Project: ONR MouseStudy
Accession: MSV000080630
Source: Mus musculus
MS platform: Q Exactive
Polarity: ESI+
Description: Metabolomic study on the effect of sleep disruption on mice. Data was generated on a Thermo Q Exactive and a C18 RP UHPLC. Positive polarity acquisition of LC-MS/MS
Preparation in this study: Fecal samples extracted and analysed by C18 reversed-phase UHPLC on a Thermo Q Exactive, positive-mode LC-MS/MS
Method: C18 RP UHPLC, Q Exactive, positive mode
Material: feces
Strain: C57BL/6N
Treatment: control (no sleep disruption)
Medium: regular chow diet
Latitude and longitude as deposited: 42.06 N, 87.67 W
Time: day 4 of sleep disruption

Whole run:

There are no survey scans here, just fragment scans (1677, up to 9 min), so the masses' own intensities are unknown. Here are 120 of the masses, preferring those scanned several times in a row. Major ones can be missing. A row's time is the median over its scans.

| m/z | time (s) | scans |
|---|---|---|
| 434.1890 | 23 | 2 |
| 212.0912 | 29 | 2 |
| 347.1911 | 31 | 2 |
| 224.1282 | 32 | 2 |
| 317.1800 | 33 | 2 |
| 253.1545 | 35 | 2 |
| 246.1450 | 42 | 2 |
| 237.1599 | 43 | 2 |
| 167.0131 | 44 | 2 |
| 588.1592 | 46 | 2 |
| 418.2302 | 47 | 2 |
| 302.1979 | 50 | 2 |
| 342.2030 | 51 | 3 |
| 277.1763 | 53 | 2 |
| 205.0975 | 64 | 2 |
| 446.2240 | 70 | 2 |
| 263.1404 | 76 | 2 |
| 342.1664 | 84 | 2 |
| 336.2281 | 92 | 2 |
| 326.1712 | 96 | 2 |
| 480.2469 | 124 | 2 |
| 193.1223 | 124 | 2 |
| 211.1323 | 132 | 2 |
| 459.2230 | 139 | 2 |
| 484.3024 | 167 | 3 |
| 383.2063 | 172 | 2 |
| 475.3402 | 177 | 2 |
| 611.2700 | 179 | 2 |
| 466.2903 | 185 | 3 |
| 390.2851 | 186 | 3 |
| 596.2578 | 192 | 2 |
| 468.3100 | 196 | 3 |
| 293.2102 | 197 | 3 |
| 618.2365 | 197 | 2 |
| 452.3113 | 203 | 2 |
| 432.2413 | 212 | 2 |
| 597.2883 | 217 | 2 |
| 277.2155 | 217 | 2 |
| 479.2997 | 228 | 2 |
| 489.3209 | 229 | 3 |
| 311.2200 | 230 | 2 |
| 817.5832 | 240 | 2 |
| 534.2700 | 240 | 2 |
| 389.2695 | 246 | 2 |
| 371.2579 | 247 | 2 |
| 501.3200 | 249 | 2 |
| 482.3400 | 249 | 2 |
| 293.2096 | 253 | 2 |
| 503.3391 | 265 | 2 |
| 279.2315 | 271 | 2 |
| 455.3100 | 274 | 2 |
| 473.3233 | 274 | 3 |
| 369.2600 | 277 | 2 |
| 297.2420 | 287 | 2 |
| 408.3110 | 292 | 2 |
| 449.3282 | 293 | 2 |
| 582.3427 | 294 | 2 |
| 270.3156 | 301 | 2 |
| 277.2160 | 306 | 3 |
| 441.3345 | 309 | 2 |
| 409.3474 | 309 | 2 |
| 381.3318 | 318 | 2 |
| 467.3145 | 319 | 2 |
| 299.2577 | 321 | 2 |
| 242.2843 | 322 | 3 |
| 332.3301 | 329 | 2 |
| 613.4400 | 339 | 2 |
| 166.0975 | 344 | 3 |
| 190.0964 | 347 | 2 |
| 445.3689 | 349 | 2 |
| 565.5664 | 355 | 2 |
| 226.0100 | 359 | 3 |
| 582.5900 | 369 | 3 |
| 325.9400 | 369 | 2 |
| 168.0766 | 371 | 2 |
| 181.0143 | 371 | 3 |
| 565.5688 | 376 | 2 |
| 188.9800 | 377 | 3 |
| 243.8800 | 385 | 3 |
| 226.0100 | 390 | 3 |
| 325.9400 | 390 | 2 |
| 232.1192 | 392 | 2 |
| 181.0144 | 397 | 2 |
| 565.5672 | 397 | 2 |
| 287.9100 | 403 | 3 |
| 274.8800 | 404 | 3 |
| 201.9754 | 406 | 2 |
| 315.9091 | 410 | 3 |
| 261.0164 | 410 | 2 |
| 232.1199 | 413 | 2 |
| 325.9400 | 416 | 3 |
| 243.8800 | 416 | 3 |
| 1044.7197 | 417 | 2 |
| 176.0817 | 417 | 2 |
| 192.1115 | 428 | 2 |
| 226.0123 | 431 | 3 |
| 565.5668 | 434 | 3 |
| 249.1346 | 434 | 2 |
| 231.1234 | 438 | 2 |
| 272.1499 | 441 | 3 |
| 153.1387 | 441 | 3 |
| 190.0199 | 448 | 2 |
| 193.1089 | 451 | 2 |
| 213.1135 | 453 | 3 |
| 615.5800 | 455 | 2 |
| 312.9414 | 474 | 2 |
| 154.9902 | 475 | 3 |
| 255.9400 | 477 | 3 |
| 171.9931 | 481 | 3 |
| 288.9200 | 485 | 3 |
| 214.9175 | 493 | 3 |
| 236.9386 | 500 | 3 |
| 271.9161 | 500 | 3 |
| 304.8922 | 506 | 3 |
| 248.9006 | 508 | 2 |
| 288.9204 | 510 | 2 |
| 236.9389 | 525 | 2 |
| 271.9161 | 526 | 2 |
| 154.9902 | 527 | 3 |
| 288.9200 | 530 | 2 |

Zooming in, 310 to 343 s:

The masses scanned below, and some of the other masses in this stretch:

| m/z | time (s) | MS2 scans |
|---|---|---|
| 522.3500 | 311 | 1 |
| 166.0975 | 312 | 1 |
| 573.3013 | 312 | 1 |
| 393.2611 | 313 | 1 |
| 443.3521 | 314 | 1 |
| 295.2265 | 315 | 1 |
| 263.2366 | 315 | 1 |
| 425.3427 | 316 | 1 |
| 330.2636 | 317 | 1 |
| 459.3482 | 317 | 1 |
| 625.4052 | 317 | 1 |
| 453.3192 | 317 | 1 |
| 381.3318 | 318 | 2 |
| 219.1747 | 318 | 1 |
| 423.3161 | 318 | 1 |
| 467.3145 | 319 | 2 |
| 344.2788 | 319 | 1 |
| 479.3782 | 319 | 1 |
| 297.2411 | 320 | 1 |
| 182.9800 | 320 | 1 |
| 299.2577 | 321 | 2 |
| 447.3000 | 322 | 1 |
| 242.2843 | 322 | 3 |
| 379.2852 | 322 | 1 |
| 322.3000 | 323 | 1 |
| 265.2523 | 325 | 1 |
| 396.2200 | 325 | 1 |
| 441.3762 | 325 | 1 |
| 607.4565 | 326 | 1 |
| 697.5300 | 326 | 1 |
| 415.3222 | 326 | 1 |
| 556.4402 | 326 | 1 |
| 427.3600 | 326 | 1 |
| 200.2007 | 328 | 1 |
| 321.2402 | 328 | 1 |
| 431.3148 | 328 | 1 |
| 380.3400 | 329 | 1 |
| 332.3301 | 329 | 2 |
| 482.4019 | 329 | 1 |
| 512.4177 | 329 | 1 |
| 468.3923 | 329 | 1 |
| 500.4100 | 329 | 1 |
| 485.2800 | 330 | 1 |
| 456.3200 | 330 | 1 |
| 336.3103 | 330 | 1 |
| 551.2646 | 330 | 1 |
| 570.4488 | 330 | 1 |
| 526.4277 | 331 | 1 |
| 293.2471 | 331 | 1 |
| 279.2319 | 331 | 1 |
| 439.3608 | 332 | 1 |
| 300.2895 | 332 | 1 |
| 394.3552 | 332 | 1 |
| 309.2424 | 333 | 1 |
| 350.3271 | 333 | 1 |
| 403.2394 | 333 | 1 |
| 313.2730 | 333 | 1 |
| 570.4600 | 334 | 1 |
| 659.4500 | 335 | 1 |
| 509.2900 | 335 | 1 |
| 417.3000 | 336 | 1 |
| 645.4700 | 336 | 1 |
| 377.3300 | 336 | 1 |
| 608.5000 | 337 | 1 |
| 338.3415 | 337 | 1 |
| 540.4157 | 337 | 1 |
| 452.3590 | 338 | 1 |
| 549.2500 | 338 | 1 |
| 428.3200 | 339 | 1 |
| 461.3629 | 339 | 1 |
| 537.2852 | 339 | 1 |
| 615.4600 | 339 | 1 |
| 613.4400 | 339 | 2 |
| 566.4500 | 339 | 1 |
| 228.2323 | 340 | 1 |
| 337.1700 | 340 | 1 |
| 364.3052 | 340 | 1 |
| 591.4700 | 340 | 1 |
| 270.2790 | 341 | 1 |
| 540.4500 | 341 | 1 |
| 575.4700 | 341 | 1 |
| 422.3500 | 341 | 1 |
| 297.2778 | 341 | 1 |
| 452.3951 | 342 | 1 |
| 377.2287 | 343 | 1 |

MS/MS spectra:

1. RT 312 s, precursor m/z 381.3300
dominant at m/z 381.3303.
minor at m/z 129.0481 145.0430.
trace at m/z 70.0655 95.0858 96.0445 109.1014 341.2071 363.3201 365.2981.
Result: Neutral losses: H2O to 363.3201. Fragments with one fitting formula: 109.1014 C8H13+, 95.0858 C7H11+, 70.0655 C4H8N+.

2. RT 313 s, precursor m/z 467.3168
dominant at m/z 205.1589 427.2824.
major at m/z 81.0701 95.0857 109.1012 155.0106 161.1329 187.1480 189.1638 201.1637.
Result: Ion formula C30H43O4+; adduct and structure open. A better scan would help confirm this.
Fragment ions: m/z 81.0701 C6H9+; m/z 95.0857 C7H11+; m/z 109.1012 C8H13+; m/z 161.1329 C12H17+; m/z 187.1480 C14H19+; m/z 189.1638 C14H21+; m/z 201.1637 C15H21+; m/z 205.1589 C14H21O+; m/z 427.2824 C27H39O4+

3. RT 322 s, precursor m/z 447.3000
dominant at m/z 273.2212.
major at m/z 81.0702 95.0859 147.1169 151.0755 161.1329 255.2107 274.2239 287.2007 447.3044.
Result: Formula candidates: C29H39N2O2+, score 0.30. Fragments with one fitting formula: 161.1329 C12H17+, 147.1169 C11H15+, 95.0859 C7H11+, 81.0702 C6H9+.

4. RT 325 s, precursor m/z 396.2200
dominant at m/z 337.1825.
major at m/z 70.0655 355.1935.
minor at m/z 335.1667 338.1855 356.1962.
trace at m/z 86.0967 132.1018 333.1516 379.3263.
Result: Formula candidates: C21H34NO4S+, score 0.81. Top candidate: [M+H]+ of C21H33NO4S. Assuming C21H34NO4S+: peaks explained: 355.1935 C19H31O4S+, 337.1825 C19H29O3S+, 335.1667 C19H27O3S+, 333.1516 C19H25O3S+, 132.1018 C6H14NO2+, 86.0967 C5H12N+, 70.0655 C4H8N+.

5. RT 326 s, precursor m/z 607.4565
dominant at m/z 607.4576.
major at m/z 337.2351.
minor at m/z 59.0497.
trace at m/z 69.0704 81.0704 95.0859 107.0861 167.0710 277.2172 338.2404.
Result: Tentative composition C34H64NaO7+.
Fragment ions: m/z 59.0497 C3H7O+; m/z 69.0704 C5H9+; m/z 81.0704 C6H9+; m/z 95.0859 C7H11+; m/z 107.0861 C8H11+; m/z 167.0710 C9H11O3+; m/z 277.2172 C18H29O2+; m/z 607.4576 C34H64NaO7+ precursor

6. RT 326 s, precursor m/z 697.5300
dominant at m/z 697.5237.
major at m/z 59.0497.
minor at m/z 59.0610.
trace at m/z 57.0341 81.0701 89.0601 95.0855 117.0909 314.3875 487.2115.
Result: Fragments with one fitting formula: 95.0855 C7H11+, 89.0601 C4H9O2+, 81.0701 C6H9+, 59.0610 C2H7N2+, 59.0497 C3H7O+, 57.0341 C3H5O+.

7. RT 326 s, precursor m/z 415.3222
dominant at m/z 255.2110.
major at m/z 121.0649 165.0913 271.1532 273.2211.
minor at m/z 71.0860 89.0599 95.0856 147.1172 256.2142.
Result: Fragments with one fitting formula: 147.1172 C11H15+, 95.0856 C7H11+, 89.0599 C4H9O2+, 71.0860 C5H11+. Possible markers: 89.0599 (polyethylene glycol unit).

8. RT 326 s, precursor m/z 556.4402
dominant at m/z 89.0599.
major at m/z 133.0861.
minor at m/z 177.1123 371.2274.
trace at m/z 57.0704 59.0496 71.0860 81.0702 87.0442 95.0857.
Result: [M+NH4]+ of C28H58O9; probably Octaethylene glycol monododecyl ether, CCCCCCCCCCCCOCCOCCOCCOCCOCCOCCOCCOCCO or a near isomer. Likely class: Organooxygen compounds.
Fragment ions: m/z 57.0704 C4H9+; m/z 59.0496 C3H7O+; m/z 71.0860 C5H11+; m/z 81.0702 C6H9+; m/z 87.0442 C4H7O2+; m/z 89.0599 C4H9O2+; m/z 95.0857 C7H11+; m/z 133.0861 C6H13O3+; m/z 177.1123 C8H17O4+; m/z 371.2274 C16H35O9+

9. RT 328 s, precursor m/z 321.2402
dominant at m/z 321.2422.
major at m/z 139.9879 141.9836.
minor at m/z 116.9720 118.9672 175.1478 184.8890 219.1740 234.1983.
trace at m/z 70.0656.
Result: Fragments with one fitting formula: 70.0656 C4H8N+. Possible markers: 70.0656 (proline immonium).

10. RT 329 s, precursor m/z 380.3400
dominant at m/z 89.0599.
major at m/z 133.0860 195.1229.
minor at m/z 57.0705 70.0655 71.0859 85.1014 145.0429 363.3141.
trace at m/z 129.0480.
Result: Tentative composition C20H46NO5+. A better scan would help confirm this.
Fragment ions: m/z 57.0705 C4H9+; m/z 71.0859 C5H11+; m/z 85.1014 C6H13+; m/z 195.1229 C8H19O5+

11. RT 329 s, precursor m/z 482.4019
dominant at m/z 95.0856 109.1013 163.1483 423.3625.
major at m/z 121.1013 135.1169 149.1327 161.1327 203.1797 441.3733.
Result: Tentative composition C25H56NO7+. A better scan would help confirm this.
Fragment ions: m/z 95.0856 C7H11+; m/z 109.1013 C8H13+; m/z 121.1013 C9H13+; m/z 135.1169 C10H15+; m/z 149.1327 C11H17+; m/z 161.1327 C12H17+; m/z 163.1483 C12H19+; m/z 203.1797 C15H23+

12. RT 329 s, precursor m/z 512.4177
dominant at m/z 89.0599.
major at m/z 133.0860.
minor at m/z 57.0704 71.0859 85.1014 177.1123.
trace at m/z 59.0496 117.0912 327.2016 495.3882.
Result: Tentatively Dodecylheptaglycol, CCCCCCCCCCCCOCCOCCOCCOCCOCCOCCOCCO or a related isomer (C26H54O8, [M+NH4]+).
Fragment ions: m/z 57.0704 C4H9+; m/z 59.0496 C3H7O+; m/z 71.0859 C5H11+; m/z 85.1014 C6H13+; m/z 89.0599 C4H9O2+; m/z 117.0912 C6H13O2+; m/z 133.0860 C6H13O3+; m/z 177.1123 C8H17O4+; m/z 327.2016 C14H31O8+; m/z 495.3882 C26H55O8+

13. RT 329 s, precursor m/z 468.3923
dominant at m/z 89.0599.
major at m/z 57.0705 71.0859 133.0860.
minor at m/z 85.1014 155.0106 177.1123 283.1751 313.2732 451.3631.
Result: Tentatively Hexaethylene glycol monododecyl ether, CCCCCCCCCCCCOCCOCCOCCOCCOCCOCCO or a related isomer (C24H50O7, [M+NH4]+).
Fragment ions: m/z 57.0705 C4H9+; m/z 71.0859 C5H11+; m/z 85.1014 C6H13+; m/z 283.1751 C12H27O7+; m/z 451.3631 C24H51O7+

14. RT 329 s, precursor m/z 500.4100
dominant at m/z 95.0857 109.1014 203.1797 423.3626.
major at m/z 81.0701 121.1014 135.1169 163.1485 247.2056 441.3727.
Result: Tentative composition C32H54NO3+.
Fragment ions: m/z 81.0701 C6H9+; m/z 95.0857 C7H11+; m/z 109.1014 C8H13+; m/z 121.1014 C9H13+; m/z 135.1169 C10H15+; m/z 163.1485 C12H19+; m/z 203.1797 C15H23+; m/z 247.2056 C17H27O+; m/z 423.3626 C30H47O+; m/z 441.3727 C30H49O2+

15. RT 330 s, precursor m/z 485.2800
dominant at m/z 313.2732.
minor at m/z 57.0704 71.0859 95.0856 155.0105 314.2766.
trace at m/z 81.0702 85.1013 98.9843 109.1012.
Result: Fragments with one fitting formula: 109.1012 C8H13+, 95.0856 C7H11+, 85.1013 C6H13+, 81.0702 C6H9+, 71.0859 C5H11+, 57.0704 C4H9+.

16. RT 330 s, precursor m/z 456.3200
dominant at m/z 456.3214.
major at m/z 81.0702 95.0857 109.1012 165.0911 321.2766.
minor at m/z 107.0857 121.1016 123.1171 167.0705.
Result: Fragments with one fitting formula: 123.1171 C9H15+, 121.1016 C9H13+, 109.1012 C8H13+, 107.0857 C8H11+, 95.0857 C7H11+, 81.0702 C6H9+.

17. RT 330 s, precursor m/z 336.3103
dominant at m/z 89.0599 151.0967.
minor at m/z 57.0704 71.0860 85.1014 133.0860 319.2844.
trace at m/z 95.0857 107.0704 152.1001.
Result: [M+NH4]+ of C18H38O4; probably Triethylene Glycol Monododecyl Ether, CCCCCCCCCCCCOCCOCCOCCO or a near isomer.
Fragment ions: m/z 57.0704 C4H9+; m/z 71.0860 C5H11+; m/z 85.1014 C6H13+; m/z 95.0857 C7H11+; m/z 107.0704 C4H11O3+; m/z 151.0967 C6H15O4+; m/z 319.2844 C18H39O4+

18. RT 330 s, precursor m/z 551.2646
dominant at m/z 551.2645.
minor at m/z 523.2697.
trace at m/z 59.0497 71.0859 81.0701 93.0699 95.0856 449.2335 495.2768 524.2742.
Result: Neutral losses: CO to 523.2697. Fragments with one fitting formula: 95.0856 C7H11+, 93.0699 C7H9+, 81.0701 C6H9+, 71.0859 C5H11+, 59.0497 C3H7O+.

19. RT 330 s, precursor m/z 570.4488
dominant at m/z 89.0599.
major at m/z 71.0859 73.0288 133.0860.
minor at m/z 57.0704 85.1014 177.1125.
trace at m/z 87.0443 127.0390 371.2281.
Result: Fragments with one fitting formula: 89.0599 C4H9O2+, 87.0443 C4H7O2+, 85.1014 C6H13+, 73.0288 C3H5O2+, 71.0859 C5H11+, 57.0704 C4H9+. Possible markers: 89.0599 (polyethylene glycol unit).

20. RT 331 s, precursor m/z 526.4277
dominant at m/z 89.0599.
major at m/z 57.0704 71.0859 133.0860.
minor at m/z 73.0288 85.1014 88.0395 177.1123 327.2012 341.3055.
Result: Tentatively CCCCCCCCCCCCCOCCOCCOCCOCCOCCOCCOCCO or a related isomer (C27H56O8, [M+NH4]+). A better scan would help confirm this.
Fragment ions: m/z 57.0704 C4H9+; m/z 71.0859 C5H11+; m/z 73.0288 C3H5O2+; m/z 85.1014 C6H13+; m/z 327.2012 C14H31O8+

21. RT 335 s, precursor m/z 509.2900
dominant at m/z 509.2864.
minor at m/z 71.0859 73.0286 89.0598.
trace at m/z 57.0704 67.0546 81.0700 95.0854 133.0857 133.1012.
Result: Tentative composition C29H42NaO6+. This ion alone may not settle the call.
Fragment ions: m/z 57.0704 C4H9+; m/z 67.0546 C5H7+; m/z 71.0859 C5H11+; m/z 73.0286 C3H5O2+; m/z 81.0700 C6H9+; m/z 95.0854 C7H11+; m/z 133.1012 C10H13+; m/z 509.2864 C29H42NaO6+ precursor

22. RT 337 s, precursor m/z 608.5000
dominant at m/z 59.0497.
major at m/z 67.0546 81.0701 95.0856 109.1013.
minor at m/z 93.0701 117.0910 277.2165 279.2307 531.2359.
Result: Formula candidates: C33H71NO6P+, score 0.13. Fragments with one fitting formula: 109.1013 C8H13+, 95.0856 C7H11+, 93.0701 C7H9+, 81.0701 C6H9+, 67.0546 C5H7+, 59.0497 C3H7O+.

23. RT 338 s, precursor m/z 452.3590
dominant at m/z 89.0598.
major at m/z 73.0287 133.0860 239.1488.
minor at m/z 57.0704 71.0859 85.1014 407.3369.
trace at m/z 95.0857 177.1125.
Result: Ion C23H50NO7+, likely [M+NH4]+ of C23H46O7; structure open.
Fragment ions: m/z 57.0704 C4H9+; m/z 71.0859 C5H11+; m/z 73.0287 C3H5O2+; m/z 85.1014 C6H13+; m/z 89.0598 C4H9O2+; m/z 95.0857 C7H11+; m/z 133.0860 C6H13O3+; m/z 177.1125 C8H17O4+; m/z 239.1488 C10H23O6+; m/z 407.3369 C22H47O6+
Chance of each structure for C23H46O7 [M+NH4]+: CCCCCCCCCCCCOCCOCCOCCOCCOCCOC=O (in silico) 0.09; C=CCCCCCCCCCOCCOCCOCCOCCOCCOCCO 0.07; other 0.84

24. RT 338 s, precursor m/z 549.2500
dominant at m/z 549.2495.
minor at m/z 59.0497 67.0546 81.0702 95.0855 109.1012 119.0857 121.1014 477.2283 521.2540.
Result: Formula candidates: C32H37O8+, score 0.17. Neutral losses: CO to 521.2540. Fragments with one fitting formula: 121.1014 C9H13+, 119.0857 C9H11+, 109.1012 C8H13+, 95.0855 C7H11+, 81.0702 C6H9+, 67.0546 C5H7+, 59.0497 C3H7O+.

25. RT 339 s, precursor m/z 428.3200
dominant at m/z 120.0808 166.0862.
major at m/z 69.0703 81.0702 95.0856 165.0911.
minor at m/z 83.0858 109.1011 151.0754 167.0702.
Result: Formula candidates: C24H46NO3S+, score 0.58. Top candidate: [M+H]+ of C24H45NO3S. Assuming C24H46NO3S+: assigned product ions: 167.0702 C9H11O3+, 166.0862 C9H12NO2+, 165.0911 C10H13O2+, 151.0754 C9H11O2+, 120.0808 C8H10N+, 109.1011 C8H13+, 95.0856 C7H11+, 83.0858 C6H11+, 81.0702 C6H9+, 69.0703 C5H9+.

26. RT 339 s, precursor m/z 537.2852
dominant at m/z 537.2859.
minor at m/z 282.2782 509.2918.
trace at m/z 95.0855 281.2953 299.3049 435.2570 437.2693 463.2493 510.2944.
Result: Ion C33H37N4O3+, likely [M+H]+ of C33H36N4O3; structure open. A better scan would help confirm this.
Fragment ions: m/z 95.0855 C7H11+; m/z 435.2570 C29H31N4+; m/z 437.2693 C29H33N4+; m/z 463.2493 C30H31N4O+; m/z 509.2918 C32H37N4O2+; m/z 537.2859 C33H37N4O3+ precursor

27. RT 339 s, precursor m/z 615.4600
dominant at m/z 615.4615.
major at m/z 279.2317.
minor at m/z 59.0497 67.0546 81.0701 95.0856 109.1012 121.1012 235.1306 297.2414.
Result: Tentative composition C36H64NaO6+. This spectrum alone may not be enough to confirm it.
Fragment ions: m/z 59.0497 C3H7O+; m/z 67.0546 C5H7+; m/z 81.0701 C6H9+; m/z 95.0856 C7H11+; m/z 109.1012 C8H13+; m/z 121.1012 C9H13+; m/z 235.1306 C12H20NaO3+; m/z 615.4615 C36H64NaO6+ precursor

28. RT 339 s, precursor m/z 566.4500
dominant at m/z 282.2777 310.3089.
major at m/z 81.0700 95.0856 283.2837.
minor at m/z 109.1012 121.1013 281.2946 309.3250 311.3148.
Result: Tentative composition C30H65NO6P+. This spectrum alone may not be enough to confirm it.
Fragment ions: m/z 81.0700 C6H9+; m/z 95.0856 C7H11+; m/z 109.1012 C8H13+; m/z 121.1013 C9H13+; m/z 282.2777 C18H36NO+; m/z 310.3089 C20H40NO+

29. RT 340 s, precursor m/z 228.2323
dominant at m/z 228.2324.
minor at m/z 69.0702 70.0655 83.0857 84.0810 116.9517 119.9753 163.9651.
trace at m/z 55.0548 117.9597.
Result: Tentative composition C14H30NO+. A better scan would help confirm this.

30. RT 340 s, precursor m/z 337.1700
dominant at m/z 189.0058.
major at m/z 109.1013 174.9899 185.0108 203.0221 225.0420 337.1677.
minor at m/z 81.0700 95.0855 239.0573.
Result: Fragments with one fitting formula: 109.1013 C8H13+, 95.0855 C7H11+, 81.0700 C6H9+.

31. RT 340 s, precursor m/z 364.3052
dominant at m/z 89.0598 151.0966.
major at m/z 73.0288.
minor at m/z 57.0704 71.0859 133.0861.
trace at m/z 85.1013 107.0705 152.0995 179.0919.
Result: [M+NH4]+ of C19H38O5; probably 2-[2-(2-dodecoxyethoxy)ethoxy]ethyl formate, CCCCCCCCCCCCOCCOCCOCCOC=O or a near isomer.
Fragment ions: m/z 57.0704 C4H9+; m/z 71.0859 C5H11+; m/z 73.0288 C3H5O2+; m/z 85.1013 C6H13+; m/z 107.0705 C4H11O3+; m/z 151.0966 C6H15O4+; m/z 179.0919 C7H15O5+

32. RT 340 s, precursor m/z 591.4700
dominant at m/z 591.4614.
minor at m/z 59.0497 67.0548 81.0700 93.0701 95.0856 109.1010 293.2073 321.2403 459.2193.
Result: Fragments with one fitting formula: 109.1010 C8H13+, 95.0856 C7H11+, 93.0701 C7H9+, 81.0700 C6H9+, 67.0548 C5H7+, 59.0497 C3H7O+.

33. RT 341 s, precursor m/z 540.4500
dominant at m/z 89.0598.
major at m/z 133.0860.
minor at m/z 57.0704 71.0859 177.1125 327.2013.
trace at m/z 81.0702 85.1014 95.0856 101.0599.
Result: Ion C28H62NO8+, likely [M+NH4]+ of C28H58O8; structure open. Likely class: Organooxygen compounds.
Fragment ions: m/z 57.0704 C4H9+; m/z 71.0859 C5H11+; m/z 81.0702 C6H9+; m/z 85.1014 C6H13+; m/z 95.0856 C7H11+; m/z 101.0599 C5H9O2+; m/z 327.2013 C14H31O8+
Chance of each structure for C28H58O8 [M+NH4]+: CCCCCCCCCCCCCCOCCOCCOCCOCCOCCOCCOCCO 0.38; CCCCCCCCCCCCC(C)OCCOCCOCCOCCOCCOCCOCCO (in silico) 0.08; other 0.54

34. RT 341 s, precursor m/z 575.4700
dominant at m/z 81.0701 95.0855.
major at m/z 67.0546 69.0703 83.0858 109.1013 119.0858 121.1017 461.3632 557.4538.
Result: Tentative composition C36H63O5+.
Fragment ions: m/z 67.0546 C5H7+; m/z 69.0703 C5H9+; m/z 81.0701 C6H9+; m/z 83.0858 C6H11+; m/z 95.0855 C7H11+; m/z 109.1013 C8H13+; m/z 119.0858 C9H11+; m/z 121.1017 C9H13+; m/z 461.3632 C29H49O4+; m/z 557.4538 C36H61O4+

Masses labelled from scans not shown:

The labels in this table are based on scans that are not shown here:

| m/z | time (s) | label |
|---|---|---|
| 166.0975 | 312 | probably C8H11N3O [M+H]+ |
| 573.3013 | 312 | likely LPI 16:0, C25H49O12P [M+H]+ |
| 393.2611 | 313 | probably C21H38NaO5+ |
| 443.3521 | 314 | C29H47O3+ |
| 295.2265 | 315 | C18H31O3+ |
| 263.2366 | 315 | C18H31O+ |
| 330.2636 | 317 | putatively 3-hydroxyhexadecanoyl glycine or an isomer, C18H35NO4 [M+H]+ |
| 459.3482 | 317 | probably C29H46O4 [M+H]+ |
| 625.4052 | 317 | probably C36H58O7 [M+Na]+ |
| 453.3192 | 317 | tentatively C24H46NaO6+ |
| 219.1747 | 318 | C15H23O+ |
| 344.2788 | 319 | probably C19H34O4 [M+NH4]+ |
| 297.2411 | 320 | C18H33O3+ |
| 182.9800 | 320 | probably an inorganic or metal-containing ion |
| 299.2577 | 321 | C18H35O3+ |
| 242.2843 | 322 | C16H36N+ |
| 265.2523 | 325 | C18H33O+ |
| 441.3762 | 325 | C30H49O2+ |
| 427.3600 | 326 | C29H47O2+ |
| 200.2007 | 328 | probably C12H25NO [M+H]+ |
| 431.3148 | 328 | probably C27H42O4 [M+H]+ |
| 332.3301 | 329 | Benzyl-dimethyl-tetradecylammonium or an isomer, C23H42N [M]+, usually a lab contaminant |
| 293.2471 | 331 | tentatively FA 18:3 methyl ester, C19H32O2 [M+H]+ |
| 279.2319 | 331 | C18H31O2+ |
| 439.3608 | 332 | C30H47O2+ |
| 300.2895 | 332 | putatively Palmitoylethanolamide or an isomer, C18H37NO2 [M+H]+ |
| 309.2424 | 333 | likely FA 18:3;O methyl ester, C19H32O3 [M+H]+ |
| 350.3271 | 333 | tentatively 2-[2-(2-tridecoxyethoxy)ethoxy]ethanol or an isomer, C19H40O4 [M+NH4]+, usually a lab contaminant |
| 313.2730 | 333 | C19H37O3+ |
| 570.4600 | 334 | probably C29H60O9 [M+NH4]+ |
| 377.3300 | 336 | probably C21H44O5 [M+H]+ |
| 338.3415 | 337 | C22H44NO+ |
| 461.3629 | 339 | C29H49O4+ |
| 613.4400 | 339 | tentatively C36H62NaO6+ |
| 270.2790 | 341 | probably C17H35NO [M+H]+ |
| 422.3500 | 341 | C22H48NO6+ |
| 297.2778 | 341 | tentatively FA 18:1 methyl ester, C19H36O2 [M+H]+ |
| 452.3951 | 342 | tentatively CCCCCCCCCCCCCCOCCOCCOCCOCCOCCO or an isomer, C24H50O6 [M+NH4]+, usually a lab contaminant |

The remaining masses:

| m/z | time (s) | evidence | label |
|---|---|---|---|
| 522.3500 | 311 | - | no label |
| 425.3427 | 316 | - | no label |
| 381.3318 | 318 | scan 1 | no label |
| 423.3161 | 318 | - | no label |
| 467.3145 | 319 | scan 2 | probably C30H43O4+ |
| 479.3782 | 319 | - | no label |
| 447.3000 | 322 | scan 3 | no label |
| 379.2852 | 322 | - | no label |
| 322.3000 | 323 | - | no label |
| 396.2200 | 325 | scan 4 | no label |
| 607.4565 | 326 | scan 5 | tentatively C34H64NaO7+ |
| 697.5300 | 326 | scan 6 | no label |
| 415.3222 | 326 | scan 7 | no label |
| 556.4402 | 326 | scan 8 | likely Octaethylene glycol monododecyl ether or an isomer, C28H58O9 [M+NH4]+, usually a lab contaminant |
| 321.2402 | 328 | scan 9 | no label |
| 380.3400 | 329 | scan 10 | tentatively C20H46NO5+ |
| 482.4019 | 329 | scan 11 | tentatively C25H56NO7+ |
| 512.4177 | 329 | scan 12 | tentatively Dodecylheptaglycol or an isomer, C26H54O8 [M+NH4]+, usually a lab contaminant |
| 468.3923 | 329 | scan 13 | tentatively Hexaethylene glycol monododecyl ether or an isomer, C24H50O7 [M+NH4]+, usually a lab contaminant |
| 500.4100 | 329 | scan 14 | tentatively C32H54NO3+ |
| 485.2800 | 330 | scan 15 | no label |
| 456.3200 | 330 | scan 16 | no label |
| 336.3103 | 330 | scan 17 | likely Triethylene Glycol Monododecyl Ether or an isomer, C18H38O4 [M+NH4]+, usually a lab contaminant |
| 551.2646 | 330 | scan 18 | no label |
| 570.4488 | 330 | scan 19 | no label |
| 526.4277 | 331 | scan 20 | tentatively CCCCCCCCCCCCCOCCOCCOCCOCCOCCOCCOCCO or an isomer, C27H56O8 [M+NH4]+, usually a lab contaminant |
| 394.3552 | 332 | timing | probably [M+NH4]+ of the molecule that gives 377.3300 (C21H44O5) |
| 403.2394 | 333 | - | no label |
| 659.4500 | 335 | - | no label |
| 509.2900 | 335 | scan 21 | tentatively C29H42NaO6+ |
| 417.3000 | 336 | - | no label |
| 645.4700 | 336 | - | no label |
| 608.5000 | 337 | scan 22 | no label |
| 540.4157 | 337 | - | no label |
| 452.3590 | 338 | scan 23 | probably C23H46O7 [M+NH4]+ |
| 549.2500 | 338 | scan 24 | no label |
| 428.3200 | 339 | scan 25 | no label |
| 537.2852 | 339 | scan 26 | probably C33H36N4O3 [M+H]+ |
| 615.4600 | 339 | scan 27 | tentatively C36H64NaO6+ |
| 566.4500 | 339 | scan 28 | tentatively C30H65NO6P+ |
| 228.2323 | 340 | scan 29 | tentatively C14H30NO+ |
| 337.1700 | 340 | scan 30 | no label |
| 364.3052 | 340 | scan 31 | likely 2-[2-(2-dodecoxyethoxy)ethoxy]ethyl formate or an isomer, C19H38O5 [M+NH4]+, usually a lab contaminant |
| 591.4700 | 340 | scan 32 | no label |
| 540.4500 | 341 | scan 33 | probably C28H58O8 [M+NH4]+ |
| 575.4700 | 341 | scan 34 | tentatively C36H63O5+ |
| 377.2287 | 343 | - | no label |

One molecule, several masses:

- At 336 s, 2 masses probably come from one molecule, C21H44O5: 377.3300 [M+H]+ and 394.3552 [M+NH4]+.